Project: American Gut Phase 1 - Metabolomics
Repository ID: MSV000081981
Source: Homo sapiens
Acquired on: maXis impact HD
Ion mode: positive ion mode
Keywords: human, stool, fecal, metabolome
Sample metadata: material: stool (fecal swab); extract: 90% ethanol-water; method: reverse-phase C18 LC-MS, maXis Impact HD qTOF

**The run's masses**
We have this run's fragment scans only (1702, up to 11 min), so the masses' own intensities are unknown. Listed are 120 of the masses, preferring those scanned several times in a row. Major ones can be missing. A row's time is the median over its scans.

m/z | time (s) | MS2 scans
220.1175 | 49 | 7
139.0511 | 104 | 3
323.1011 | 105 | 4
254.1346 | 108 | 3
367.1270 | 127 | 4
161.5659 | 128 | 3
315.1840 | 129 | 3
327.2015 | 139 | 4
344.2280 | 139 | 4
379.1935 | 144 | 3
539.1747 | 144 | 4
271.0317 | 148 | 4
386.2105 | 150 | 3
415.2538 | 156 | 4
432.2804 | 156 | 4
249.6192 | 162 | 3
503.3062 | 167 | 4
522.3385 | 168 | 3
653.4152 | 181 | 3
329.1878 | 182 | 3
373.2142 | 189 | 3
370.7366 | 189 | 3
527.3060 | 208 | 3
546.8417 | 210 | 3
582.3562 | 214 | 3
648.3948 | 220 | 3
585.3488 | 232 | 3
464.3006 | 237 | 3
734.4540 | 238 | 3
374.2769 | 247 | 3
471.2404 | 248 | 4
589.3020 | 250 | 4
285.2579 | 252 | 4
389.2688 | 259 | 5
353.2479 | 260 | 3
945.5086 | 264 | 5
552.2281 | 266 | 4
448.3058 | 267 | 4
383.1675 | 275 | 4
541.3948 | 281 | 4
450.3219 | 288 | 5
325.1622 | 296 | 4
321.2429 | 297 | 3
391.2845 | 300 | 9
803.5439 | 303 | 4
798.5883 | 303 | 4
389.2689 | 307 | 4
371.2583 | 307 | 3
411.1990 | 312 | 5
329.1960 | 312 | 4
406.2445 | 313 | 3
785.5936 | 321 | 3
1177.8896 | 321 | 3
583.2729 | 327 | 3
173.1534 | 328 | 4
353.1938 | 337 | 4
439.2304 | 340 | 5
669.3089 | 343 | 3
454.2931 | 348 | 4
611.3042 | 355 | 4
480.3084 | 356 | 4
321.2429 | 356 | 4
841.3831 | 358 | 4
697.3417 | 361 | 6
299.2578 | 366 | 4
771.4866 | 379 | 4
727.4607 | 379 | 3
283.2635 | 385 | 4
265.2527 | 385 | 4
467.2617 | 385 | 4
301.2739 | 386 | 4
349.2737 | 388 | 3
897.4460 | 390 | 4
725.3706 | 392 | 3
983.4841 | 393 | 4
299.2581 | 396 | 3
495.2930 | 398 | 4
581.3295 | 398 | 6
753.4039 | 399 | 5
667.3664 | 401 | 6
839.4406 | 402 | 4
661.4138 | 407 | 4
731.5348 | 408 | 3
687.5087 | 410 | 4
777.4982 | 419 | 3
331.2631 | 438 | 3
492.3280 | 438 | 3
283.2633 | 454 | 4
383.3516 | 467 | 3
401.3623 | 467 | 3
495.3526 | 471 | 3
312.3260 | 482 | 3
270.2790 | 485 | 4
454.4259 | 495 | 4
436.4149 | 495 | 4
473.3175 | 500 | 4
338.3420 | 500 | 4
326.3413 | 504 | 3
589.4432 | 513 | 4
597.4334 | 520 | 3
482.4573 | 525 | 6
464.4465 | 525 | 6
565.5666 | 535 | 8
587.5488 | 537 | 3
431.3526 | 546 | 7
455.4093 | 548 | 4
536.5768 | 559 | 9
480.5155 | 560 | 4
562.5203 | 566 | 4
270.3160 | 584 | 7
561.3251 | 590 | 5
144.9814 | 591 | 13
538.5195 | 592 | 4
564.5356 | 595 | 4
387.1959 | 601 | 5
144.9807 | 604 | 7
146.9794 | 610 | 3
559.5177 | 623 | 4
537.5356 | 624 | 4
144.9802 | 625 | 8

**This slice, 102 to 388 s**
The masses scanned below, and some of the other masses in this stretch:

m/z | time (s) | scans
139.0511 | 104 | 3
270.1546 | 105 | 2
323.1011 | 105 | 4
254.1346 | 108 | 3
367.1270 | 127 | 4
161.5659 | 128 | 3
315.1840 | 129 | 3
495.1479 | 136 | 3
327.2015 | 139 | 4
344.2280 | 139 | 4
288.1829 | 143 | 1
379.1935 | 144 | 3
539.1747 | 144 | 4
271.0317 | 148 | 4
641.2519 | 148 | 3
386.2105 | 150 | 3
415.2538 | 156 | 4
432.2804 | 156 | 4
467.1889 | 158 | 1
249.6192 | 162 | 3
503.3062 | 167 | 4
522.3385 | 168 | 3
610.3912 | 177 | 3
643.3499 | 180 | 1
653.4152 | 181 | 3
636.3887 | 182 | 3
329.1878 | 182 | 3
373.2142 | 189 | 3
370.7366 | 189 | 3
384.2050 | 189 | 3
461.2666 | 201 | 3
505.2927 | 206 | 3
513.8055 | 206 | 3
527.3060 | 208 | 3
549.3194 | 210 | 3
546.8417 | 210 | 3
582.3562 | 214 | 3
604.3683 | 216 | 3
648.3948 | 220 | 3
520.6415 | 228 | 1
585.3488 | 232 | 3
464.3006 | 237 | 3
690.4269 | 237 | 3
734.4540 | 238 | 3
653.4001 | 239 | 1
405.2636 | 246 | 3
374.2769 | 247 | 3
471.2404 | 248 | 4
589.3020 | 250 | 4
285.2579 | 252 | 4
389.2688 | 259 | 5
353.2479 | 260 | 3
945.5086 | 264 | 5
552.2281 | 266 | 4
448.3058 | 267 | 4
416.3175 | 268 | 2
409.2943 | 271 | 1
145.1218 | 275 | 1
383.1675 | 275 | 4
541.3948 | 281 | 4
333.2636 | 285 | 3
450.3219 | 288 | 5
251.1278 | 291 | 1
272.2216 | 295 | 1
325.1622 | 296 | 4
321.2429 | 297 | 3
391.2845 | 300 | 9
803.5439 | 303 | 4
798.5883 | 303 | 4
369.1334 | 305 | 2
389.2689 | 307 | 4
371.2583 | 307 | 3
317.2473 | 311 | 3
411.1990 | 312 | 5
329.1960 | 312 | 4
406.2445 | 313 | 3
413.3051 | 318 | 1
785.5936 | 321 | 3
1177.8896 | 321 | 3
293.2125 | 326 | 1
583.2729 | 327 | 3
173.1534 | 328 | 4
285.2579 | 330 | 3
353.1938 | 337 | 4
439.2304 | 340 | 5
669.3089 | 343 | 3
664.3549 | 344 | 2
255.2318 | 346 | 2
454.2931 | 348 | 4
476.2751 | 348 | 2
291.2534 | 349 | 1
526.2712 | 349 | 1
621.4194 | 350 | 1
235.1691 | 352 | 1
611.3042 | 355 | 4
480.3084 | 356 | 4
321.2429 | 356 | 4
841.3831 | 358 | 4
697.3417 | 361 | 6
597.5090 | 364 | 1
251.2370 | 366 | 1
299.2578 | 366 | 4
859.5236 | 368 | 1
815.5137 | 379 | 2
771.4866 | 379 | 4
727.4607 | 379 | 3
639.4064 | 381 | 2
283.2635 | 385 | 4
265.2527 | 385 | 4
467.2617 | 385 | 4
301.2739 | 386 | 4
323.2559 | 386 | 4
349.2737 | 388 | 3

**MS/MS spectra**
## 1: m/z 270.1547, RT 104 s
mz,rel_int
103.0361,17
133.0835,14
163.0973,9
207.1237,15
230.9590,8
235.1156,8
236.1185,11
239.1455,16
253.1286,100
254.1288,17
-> Tentative composition C10H24NO7+.

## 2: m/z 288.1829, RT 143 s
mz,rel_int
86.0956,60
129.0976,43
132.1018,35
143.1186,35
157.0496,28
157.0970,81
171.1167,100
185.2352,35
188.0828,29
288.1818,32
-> By mass alone: 86.0956 C5H12N+.

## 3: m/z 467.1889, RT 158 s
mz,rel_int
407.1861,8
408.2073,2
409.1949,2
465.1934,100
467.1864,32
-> Tentative composition C21H32NaO10+. Another ion of the same compound would help confirm this. Much of the strong signal is not assigned to this ion.

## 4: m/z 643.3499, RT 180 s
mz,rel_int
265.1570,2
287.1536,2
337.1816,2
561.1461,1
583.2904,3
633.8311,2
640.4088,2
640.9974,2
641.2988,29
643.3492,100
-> Tentative composition C27H56NaO15+. Another ion of the same compound would help confirm this.

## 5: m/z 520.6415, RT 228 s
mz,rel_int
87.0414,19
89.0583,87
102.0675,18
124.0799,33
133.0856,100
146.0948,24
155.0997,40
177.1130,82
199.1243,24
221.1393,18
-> By mass alone: 133.0856 C6H13O3+.

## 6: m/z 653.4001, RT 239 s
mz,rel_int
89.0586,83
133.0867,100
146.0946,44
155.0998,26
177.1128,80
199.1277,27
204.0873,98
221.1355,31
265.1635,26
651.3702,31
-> Ion formula C34H57N2O10+; adduct and structure open. A better scan would help confirm this.

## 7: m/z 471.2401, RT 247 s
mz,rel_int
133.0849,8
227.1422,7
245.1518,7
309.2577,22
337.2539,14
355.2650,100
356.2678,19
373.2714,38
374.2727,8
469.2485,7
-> C24H39O7S+; most likely C24H38O7S as [M+H]+. No structure assigned. Likely class: Steroids and steroid derivatives.
Structure candidates for C24H38O7S [M+H]+, most likely first: CC(CCC(=O)O)C1CCC2C3CCC4CC(OS(=O)(=O)O)CCC4(C)C3CC(=O)C12C (in silico): 13%; CC(CCC(=O)OS(=O)(=O)O)C1CCC2C3CCC4CC(O)CCC4(C)C3CC(=O)C12C (in silico): 3%; something else: 84%
Fragment ions: m/z 373.2714 C24H37O3+ (H2O4S lost); m/z 355.2650 C21H39O2S+ (C3O5 lost); m/z 337.2539 C21H37OS+ (C3H2O6 lost); m/z 245.1518 C16H21O2+; m/z 227.1422 C16H19O+

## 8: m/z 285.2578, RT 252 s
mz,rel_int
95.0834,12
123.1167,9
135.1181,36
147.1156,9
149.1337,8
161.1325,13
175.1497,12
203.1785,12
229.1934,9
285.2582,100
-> Tentative composition C21H33+.

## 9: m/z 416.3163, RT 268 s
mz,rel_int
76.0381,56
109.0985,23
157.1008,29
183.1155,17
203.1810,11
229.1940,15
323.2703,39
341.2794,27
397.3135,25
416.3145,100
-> Tentative composition C26H42NO3+.

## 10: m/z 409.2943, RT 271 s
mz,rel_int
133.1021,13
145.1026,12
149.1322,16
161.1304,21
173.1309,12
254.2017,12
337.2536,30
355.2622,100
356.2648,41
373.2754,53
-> Ion formula C24H41O5+; adduct and structure open.

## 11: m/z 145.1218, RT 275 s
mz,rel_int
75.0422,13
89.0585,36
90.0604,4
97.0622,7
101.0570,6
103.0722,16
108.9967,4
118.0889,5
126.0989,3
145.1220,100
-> Tentative composition C8H17O2+. A better scan would help confirm this.

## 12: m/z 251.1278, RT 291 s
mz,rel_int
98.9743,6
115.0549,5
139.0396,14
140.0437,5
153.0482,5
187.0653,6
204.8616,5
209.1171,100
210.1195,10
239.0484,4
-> Ion formula C14H19O4+; adduct and structure open. A better scan would help confirm this.
Fragment ions: m/z 209.1171 C12H17O3+ (C2H2O lost)

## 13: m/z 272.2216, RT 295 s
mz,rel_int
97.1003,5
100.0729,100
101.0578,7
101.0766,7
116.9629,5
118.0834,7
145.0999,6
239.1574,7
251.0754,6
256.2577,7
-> Ion formula C15H30NO3+; adduct and structure open. A better scan would help confirm this. Much of the strong signal is not assigned to this ion.

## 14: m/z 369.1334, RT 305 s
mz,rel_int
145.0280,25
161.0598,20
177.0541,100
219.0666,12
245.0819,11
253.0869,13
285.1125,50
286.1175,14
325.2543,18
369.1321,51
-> Likely curcumin, COc1cc(C=CC(=O)CC(=O)C=Cc2ccc(O)c(OC)c2)ccc1O (C21H20O6, [M+H]+).
Structure candidates for C21H20O6 [M+H]+, most likely first: curcumin, COc1cc(C=CC(=O)CC(=O)C=Cc2ccc(O)c(OC)c2)ccc1O: 83%; something else: 17%
Fragment ions: m/z 369.1321 C21H21O6+ (precursor); m/z 177.0541 C10H9O3+ feruloyl acylium; m/z 161.0598 C10H9O2+; m/z 145.0280 C9H5O2+

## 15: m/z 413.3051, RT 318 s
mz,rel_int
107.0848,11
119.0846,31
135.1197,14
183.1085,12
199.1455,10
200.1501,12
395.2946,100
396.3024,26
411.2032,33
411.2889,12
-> Ion formula C27H41O3+; adduct and structure open.

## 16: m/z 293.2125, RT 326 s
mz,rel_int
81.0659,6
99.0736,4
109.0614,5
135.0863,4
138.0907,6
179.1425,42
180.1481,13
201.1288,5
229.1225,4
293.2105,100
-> Not annotated.

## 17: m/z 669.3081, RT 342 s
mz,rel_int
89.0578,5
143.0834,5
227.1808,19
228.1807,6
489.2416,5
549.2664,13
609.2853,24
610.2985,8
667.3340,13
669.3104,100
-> Tentative composition C31H50NaO14+. A better scan would help confirm this.

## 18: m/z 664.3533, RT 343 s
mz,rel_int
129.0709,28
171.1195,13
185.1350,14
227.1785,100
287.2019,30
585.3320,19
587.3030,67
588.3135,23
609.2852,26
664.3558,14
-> Tentative composition C31H54NO14+. Another ion of the same compound would help confirm this.
Fragment ions: m/z 664.3558 C31H54NO14+ (precursor); m/z 588.3135 C29H48O12+•; m/z 587.3030 C29H47O12+ (C2H7NO2 lost); m/z 227.1785 C17H23+

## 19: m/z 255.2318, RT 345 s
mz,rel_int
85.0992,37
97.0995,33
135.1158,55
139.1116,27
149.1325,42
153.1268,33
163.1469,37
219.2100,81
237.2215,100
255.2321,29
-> Ion formula C16H31O2+; adduct and structure open.

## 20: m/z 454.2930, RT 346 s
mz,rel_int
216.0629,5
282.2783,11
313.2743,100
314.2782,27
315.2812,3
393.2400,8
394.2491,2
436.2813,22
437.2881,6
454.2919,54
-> Lipid: LPE 16:0 (C21H44NO7P, [M+H]+).
Fragment ions: m/z 454.2919 C21H45NO7P+ (precursor); m/z 436.2813 C21H43NO6P+ (H2O lost); m/z 282.2783 C18H36NO+ (C3H9O6P lost); m/z 216.0629 C5H15NO6P+

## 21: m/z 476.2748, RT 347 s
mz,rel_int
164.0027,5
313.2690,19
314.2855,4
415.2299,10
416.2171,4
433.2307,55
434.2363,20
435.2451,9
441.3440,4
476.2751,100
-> Elutes with scan 20, and the two masses fit one molecule, C21H44NO7P, as [M+H]+ there and [M+Na]+ here. Likely the lipid LPE 16:0 (C21H44NO7P, [M+Na]+).

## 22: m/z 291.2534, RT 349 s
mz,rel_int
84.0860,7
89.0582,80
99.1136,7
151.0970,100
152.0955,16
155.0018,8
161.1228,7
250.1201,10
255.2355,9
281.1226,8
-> Ion formula C16H35O4+; adduct and structure open. A better scan would help confirm this.

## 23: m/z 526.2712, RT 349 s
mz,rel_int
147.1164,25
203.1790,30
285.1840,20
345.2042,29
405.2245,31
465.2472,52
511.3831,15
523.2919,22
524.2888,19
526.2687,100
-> By mass alone: 147.1164 C11H15+.

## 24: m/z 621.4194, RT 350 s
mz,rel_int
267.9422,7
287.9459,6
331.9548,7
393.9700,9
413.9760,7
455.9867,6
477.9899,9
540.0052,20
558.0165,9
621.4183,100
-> Tentative composition C30H62NaO11+. Another ion of the same compound would help confirm this.

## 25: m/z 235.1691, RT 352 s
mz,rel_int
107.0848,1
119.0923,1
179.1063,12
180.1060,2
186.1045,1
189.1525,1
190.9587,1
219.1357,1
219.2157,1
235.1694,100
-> Likely 3,5-Ditert-butyl-4-hydroxybenzaldehyde, CC(C)(C)c1cc(C=O)cc(C(C)(C)C)c1O (C15H22O2, [M+H]+). A better scan would help confirm this.
Structure candidates for C15H22O2 [M+H]+, most likely first: 3,5-Ditert-butyl-4-hydroxybenzaldehyde, CC(C)(C)c1cc(C=O)cc(C(C)(C)C)c1O: 74%; 3,5-Di-tert-butylsalicylaldehyde, CC(C)(C)c1cc(C=O)c(O)c(C(C)(C)C)c1: 11%; something else: 15%
Fragment ions: m/z 235.1694 C15H23O2+ (precursor); m/z 179.1063 C11H15O2+ (piece *c1cc(C=O)cc(C(C)(C)C)c1O); m/z 107.0848 C8H11+ (C7H12O2 lost)

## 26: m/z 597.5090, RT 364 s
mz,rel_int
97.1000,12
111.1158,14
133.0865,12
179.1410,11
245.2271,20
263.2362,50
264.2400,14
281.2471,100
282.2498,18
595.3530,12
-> Tentative composition C36H69O6+. Another ion of the same compound would help confirm this.
Fragment ions: m/z 281.2471 C18H33O2+; m/z 263.2362 C18H31O+; m/z 111.1158 C8H15+; m/z 97.1000 C7H13+

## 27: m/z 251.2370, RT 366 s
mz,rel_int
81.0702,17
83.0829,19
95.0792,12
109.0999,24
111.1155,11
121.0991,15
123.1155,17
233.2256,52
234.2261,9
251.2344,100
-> Losses from the precursor: H2O to 233.2256.

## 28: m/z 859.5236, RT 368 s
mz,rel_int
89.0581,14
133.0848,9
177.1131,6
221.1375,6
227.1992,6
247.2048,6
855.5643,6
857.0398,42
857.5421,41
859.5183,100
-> No annotation.

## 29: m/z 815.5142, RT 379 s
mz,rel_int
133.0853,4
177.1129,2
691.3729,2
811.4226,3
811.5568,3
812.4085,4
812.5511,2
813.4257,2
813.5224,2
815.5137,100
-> Tentative composition C41H76NaO14+. Another ion of the same compound would help confirm this.

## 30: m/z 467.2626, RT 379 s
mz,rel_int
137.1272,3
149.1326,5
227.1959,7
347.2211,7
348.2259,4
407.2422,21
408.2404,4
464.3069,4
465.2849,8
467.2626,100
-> Unknown.

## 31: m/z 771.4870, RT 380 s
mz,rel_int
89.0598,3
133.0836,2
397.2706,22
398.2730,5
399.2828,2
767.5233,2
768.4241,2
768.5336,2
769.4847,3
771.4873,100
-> [M+Na]+ of C39H72O13; best candidate, uncertain: CCCCCCCCCc1ccc(OCCOCCOCCOCCOCCOCCOCCOCCOCCOCCOCCOCCO)cc1. Another ion of the same compound would help confirm this.
Fragment ions: m/z 771.4873 C39H72NaO13+ (precursor); m/z 89.0598 C4H9O2+

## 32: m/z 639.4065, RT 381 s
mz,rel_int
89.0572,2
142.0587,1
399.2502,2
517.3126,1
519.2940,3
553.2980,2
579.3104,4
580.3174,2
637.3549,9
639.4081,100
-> Tentative composition C33H60NaO10+. A better scan would help confirm this.

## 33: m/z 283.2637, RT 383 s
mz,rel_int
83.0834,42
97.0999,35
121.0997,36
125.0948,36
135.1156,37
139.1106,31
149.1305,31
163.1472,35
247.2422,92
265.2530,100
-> Ion formula C18H35O2+; adduct and structure open. A better scan would help confirm this.

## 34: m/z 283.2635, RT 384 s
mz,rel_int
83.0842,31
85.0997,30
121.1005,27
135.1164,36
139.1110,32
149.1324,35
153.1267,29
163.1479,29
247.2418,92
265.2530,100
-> Ion formula C18H35O2+; adduct and structure open. A better scan would help confirm this.
Fragment ions: m/z 247.2418 C18H31+ (2 H2O lost); m/z 153.1267 C10H17O+ (C8H18O lost); m/z 149.1324 C11H17+; m/z 139.1110 C9H15O+ (C9H20O lost); m/z 135.1164 C10H15+; m/z 121.1005 C9H13+; m/z 83.0842 C6H11+

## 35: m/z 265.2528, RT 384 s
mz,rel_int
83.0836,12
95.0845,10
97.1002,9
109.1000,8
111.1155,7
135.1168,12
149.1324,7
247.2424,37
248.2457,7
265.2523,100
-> Ion formula C18H33O+; adduct and structure open.
Fragment ions: m/z 265.2523 C18H33O+ (precursor); m/z 149.1324 C11H17+ (C7H16O lost); m/z 135.1168 C10H15+ (C8H18O lost); m/z 111.1155 C8H15+ (C10H18O lost); m/z 109.1000 C8H13+ (C10H20O lost); m/z 97.1002 C7H13+ (C11H20O lost); m/z 95.0845 C7H11+ (C11H22O lost)

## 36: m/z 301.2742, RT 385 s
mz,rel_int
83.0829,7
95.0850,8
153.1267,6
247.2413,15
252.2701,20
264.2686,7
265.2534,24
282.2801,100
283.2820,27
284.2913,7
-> Ion formula C18H37O3+; adduct and structure open. A better scan would help confirm this. Much of the strong signal is not assigned to this ion.

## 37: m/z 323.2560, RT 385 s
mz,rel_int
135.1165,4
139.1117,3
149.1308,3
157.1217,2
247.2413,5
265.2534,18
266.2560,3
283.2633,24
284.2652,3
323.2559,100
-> Tentative composition C18H36NaO3+.

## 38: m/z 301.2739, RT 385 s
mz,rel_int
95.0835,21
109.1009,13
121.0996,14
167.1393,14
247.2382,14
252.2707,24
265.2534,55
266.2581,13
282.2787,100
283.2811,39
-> C18H37O3+; most likely C18H36O3 as [M+H]+. No structure assigned. Much of the strong signal is not assigned to this ion.

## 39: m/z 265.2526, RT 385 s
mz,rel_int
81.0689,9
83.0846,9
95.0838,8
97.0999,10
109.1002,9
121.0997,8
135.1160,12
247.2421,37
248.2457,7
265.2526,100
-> Comes out with scan 38, and together they fit one molecule, C18H36O3, as [M+H]+ there and [M+H-2H2O]+ here. That would make the ion C18H33O+.
Fragment ions: m/z 265.2526 C18H33O+ (precursor); m/z 135.1160 C10H15+ (C8H18O lost); m/z 121.0997 C9H13+ (C9H20O lost); m/z 109.1002 C8H13+ (C10H20O lost); m/z 97.0999 C7H13+ (C11H20O lost); m/z 83.0846 C6H11+ (C12H22O lost); m/z 81.0689 C6H9+ (C12H24O lost)

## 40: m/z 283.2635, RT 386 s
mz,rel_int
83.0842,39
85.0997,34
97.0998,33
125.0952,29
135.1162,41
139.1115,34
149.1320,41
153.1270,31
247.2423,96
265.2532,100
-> C18H35O2+; most likely C18H34O2 as [M+H]+. No structure assigned. A better scan would help confirm this.
Fragment ions: m/z 153.1270 C10H17O+ (C8H18O lost); m/z 149.1320 C11H17+; m/z 139.1115 C9H15O+ (C9H20O lost); m/z 135.1162 C10H15+; m/z 125.0952 C8H13O+ (C10H22O lost); m/z 97.0998 C7H13+ (C11H22O2 lost)

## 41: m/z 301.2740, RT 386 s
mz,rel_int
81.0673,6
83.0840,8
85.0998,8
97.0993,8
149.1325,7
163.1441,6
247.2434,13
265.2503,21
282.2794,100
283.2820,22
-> Ion formula C18H37O3+; adduct and structure open. A better scan would help confirm this. Much of the strong signal is not assigned to this ion.

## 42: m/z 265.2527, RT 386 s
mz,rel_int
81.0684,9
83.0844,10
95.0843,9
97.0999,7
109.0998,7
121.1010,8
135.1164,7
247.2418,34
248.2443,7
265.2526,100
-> Comes out with scan 38, and together they fit one molecule, C18H36O3, as [M+H]+ there and [M+H-2H2O]+ here. So this ion is probably C18H33O+.
Fragment ions: m/z 265.2526 C18H33O+ (precursor); m/z 247.2418 C18H31+ (H2O lost); m/z 135.1164 C10H15+ (C8H18O lost); m/z 121.1010 C9H13+ (C9H20O lost); m/z 109.0998 C8H13+ (C10H20O lost); m/z 97.0999 C7H13+ (C11H20O lost); m/z 95.0843 C7H11+ (C11H22O lost); m/z 83.0844 C6H11+ (C12H22O lost)

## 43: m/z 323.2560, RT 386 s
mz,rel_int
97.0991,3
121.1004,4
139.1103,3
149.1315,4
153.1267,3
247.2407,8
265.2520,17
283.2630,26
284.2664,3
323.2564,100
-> Elutes with scan 38, and together they fit one molecule, C18H36O3, as [M+H]+ there and [M+Na]+ here. From this scan alone: By mass alone: 153.1267 C10H17O+, 149.1315 C11H17+, 121.1004 C9H13+.

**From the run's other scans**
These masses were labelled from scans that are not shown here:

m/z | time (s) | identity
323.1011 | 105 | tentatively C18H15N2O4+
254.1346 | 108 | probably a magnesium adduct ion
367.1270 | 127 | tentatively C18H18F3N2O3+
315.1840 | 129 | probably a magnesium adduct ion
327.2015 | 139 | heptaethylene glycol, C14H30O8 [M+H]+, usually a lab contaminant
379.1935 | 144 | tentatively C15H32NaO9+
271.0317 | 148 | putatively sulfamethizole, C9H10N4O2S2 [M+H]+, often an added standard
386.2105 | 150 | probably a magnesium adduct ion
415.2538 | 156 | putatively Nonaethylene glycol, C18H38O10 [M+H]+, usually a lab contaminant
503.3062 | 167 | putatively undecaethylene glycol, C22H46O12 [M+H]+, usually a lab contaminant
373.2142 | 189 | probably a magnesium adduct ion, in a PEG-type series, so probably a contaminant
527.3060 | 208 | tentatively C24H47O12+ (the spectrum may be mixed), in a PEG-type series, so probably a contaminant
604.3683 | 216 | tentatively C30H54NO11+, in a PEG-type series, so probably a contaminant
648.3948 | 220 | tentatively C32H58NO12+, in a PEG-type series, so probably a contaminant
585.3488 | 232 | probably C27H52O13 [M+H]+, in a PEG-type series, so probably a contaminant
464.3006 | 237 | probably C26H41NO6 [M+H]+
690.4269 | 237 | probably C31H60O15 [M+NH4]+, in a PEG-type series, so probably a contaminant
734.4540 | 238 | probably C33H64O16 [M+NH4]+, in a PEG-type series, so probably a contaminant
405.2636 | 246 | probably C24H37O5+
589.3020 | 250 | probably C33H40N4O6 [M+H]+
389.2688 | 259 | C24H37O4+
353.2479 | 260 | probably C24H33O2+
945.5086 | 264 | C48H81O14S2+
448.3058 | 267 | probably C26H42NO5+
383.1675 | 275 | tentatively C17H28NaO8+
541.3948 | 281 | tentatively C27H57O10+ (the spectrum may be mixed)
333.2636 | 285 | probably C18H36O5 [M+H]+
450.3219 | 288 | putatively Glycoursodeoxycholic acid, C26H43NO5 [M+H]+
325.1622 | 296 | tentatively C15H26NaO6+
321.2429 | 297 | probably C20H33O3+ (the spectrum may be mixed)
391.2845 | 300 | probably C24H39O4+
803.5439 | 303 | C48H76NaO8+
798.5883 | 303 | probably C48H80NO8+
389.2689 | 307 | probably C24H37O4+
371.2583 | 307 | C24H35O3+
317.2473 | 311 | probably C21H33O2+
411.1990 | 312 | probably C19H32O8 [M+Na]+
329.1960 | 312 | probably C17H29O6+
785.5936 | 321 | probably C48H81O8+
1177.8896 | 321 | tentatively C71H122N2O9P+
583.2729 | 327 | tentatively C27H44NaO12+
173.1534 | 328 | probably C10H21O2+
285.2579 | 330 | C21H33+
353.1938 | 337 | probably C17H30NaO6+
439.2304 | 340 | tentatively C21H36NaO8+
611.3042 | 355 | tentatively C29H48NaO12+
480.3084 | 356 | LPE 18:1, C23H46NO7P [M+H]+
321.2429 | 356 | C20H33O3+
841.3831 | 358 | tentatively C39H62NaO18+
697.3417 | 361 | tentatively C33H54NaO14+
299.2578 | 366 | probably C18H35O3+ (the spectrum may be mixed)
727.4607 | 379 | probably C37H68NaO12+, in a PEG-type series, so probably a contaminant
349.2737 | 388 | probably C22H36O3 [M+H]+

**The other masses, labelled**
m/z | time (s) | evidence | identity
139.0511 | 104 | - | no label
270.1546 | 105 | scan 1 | tentatively C10H24NO7+
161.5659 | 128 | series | probably a PEG-type polymer or detergent, one of a series 44.026 Da apart in neutral mass
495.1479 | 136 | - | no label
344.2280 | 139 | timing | probably [M+NH4]+ of the molecule that gives 327.2015 (heptaethylene glycol), usually a lab contaminant
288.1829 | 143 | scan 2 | no label
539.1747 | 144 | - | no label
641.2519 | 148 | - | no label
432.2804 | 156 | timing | probably [M+NH4]+ of the molecule that gives 415.2538 (putatively Nonaethylene glycol), usually a lab contaminant
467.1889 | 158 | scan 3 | tentatively C21H32NaO10+ (the spectrum may be mixed)
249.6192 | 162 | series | probably a PEG-type polymer or detergent, one of a series 44.026 Da apart in neutral mass
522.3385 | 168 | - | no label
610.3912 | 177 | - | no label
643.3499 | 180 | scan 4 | tentatively C27H56NaO15+
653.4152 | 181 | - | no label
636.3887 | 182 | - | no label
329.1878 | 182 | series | probably a PEG-type polymer or detergent, one of a series 44.026 Da apart in neutral mass
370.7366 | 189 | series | probably a PEG-type polymer or detergent, one of a series 44.026 Da apart in neutral mass
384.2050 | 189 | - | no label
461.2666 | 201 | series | probably a PEG-type polymer or detergent, one of a series 44.026 Da apart in neutral mass
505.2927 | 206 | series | probably a PEG-type polymer or detergent, one of a series 44.026 Da apart in neutral mass
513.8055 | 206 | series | probably a PEG-type polymer or detergent, one of a series 44.026 Da apart in neutral mass
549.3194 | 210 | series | probably a PEG-type polymer or detergent, one of a series 44.026 Da apart in neutral mass
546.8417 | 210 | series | probably a PEG-type polymer or detergent, one of a series 44.026 Da apart in neutral mass
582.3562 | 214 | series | probably a PEG-type polymer or detergent, one of a series 44.026 Da apart in neutral mass
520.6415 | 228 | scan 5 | no label
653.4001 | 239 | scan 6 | probably C34H57N2O10+
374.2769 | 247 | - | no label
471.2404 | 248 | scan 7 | probably C24H38O7S [M+H]+
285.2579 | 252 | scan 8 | tentatively C21H33+
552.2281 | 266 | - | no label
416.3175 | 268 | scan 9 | tentatively C26H42NO3+
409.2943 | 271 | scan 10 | probably C24H41O5+
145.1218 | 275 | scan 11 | tentatively C8H17O2+
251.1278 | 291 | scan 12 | probably C14H19O4+
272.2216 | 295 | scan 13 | probably C15H30NO3+ (the spectrum may be mixed)
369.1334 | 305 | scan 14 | likely curcumin, C21H20O6 [M+H]+
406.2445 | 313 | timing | probably [M+NH4]+ of the molecule that gives 411.1990 (C19H32O8)
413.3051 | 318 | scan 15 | probably C27H41O3+
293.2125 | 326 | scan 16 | no label
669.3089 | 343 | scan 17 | tentatively C31H50NaO14+
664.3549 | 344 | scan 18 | tentatively C31H54NO14+
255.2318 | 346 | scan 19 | probably C16H31O2+
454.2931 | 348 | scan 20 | LPE 16:0, C21H44NO7P [M+H]+
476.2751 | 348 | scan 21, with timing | probably [M+Na]+ of the molecule that gives 454.2931 (LPE 16:0)
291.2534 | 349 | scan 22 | probably C16H35O4+
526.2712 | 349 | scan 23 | no label
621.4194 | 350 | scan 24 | tentatively C30H62NaO11+
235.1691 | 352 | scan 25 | likely 3,5-Ditert-butyl-4-hydroxybenzaldehyde, C15H22O2 [M+H]+, usually a lab contaminant
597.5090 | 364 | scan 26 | tentatively C36H69O6+
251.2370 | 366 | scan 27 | no label
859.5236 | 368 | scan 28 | no label
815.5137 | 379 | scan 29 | tentatively C41H76NaO14+, in a PEG-type series, so probably a contaminant
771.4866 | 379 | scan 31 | tentatively CCCCCCCCCc1ccc(OCCOCCOCCOCCOCCOCCOCCOCCOCCOCCOCCOCCO)cc1, C39H72O13 [M+Na]+, usually a lab contaminant
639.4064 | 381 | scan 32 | tentatively C33H60NaO10+, in a PEG-type series, so probably a contaminant
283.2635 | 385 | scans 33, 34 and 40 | probably C18H34O2 [M+H]+
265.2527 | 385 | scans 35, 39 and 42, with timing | probably [M+H-2H2O]+ of the molecule that gives 301.2739 (C18H36O3)
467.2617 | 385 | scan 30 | no label
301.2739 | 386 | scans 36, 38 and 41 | probably C18H36O3 [M+H]+ (the spectrum may be mixed)
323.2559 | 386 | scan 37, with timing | probably [M+Na]+ of the molecule that gives 301.2739 (C18H36O3)

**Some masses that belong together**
- At 139 s, 2 masses probably come from one molecule, heptaethylene glycol (C14H30O8), usually a lab contaminant: 327.2015 [M+H]+ and 344.2280 [M+NH4]+.
- At 156 s, 2 masses probably come from one molecule, putatively Nonaethylene glycol (C18H38O10), usually a lab contaminant: 415.2538 [M+H]+ and 432.2804 [M+NH4]+.
- At 312 s, 2 masses probably come from one molecule, C19H32O8: 411.1990 [M+Na]+ and 406.2445 [M+NH4]+.
- At 348 s, 2 masses probably come from one molecule, LPE 16:0 (C21H44NO7P): 454.2931 [M+H]+ and 476.2751 [M+Na]+.
- At 386 s, 3 masses probably come from one molecule, C18H36O3: 301.2739 [M+H]+, 323.2559 [M+Na]+ and 265.2527 [M+H-2H2O]+.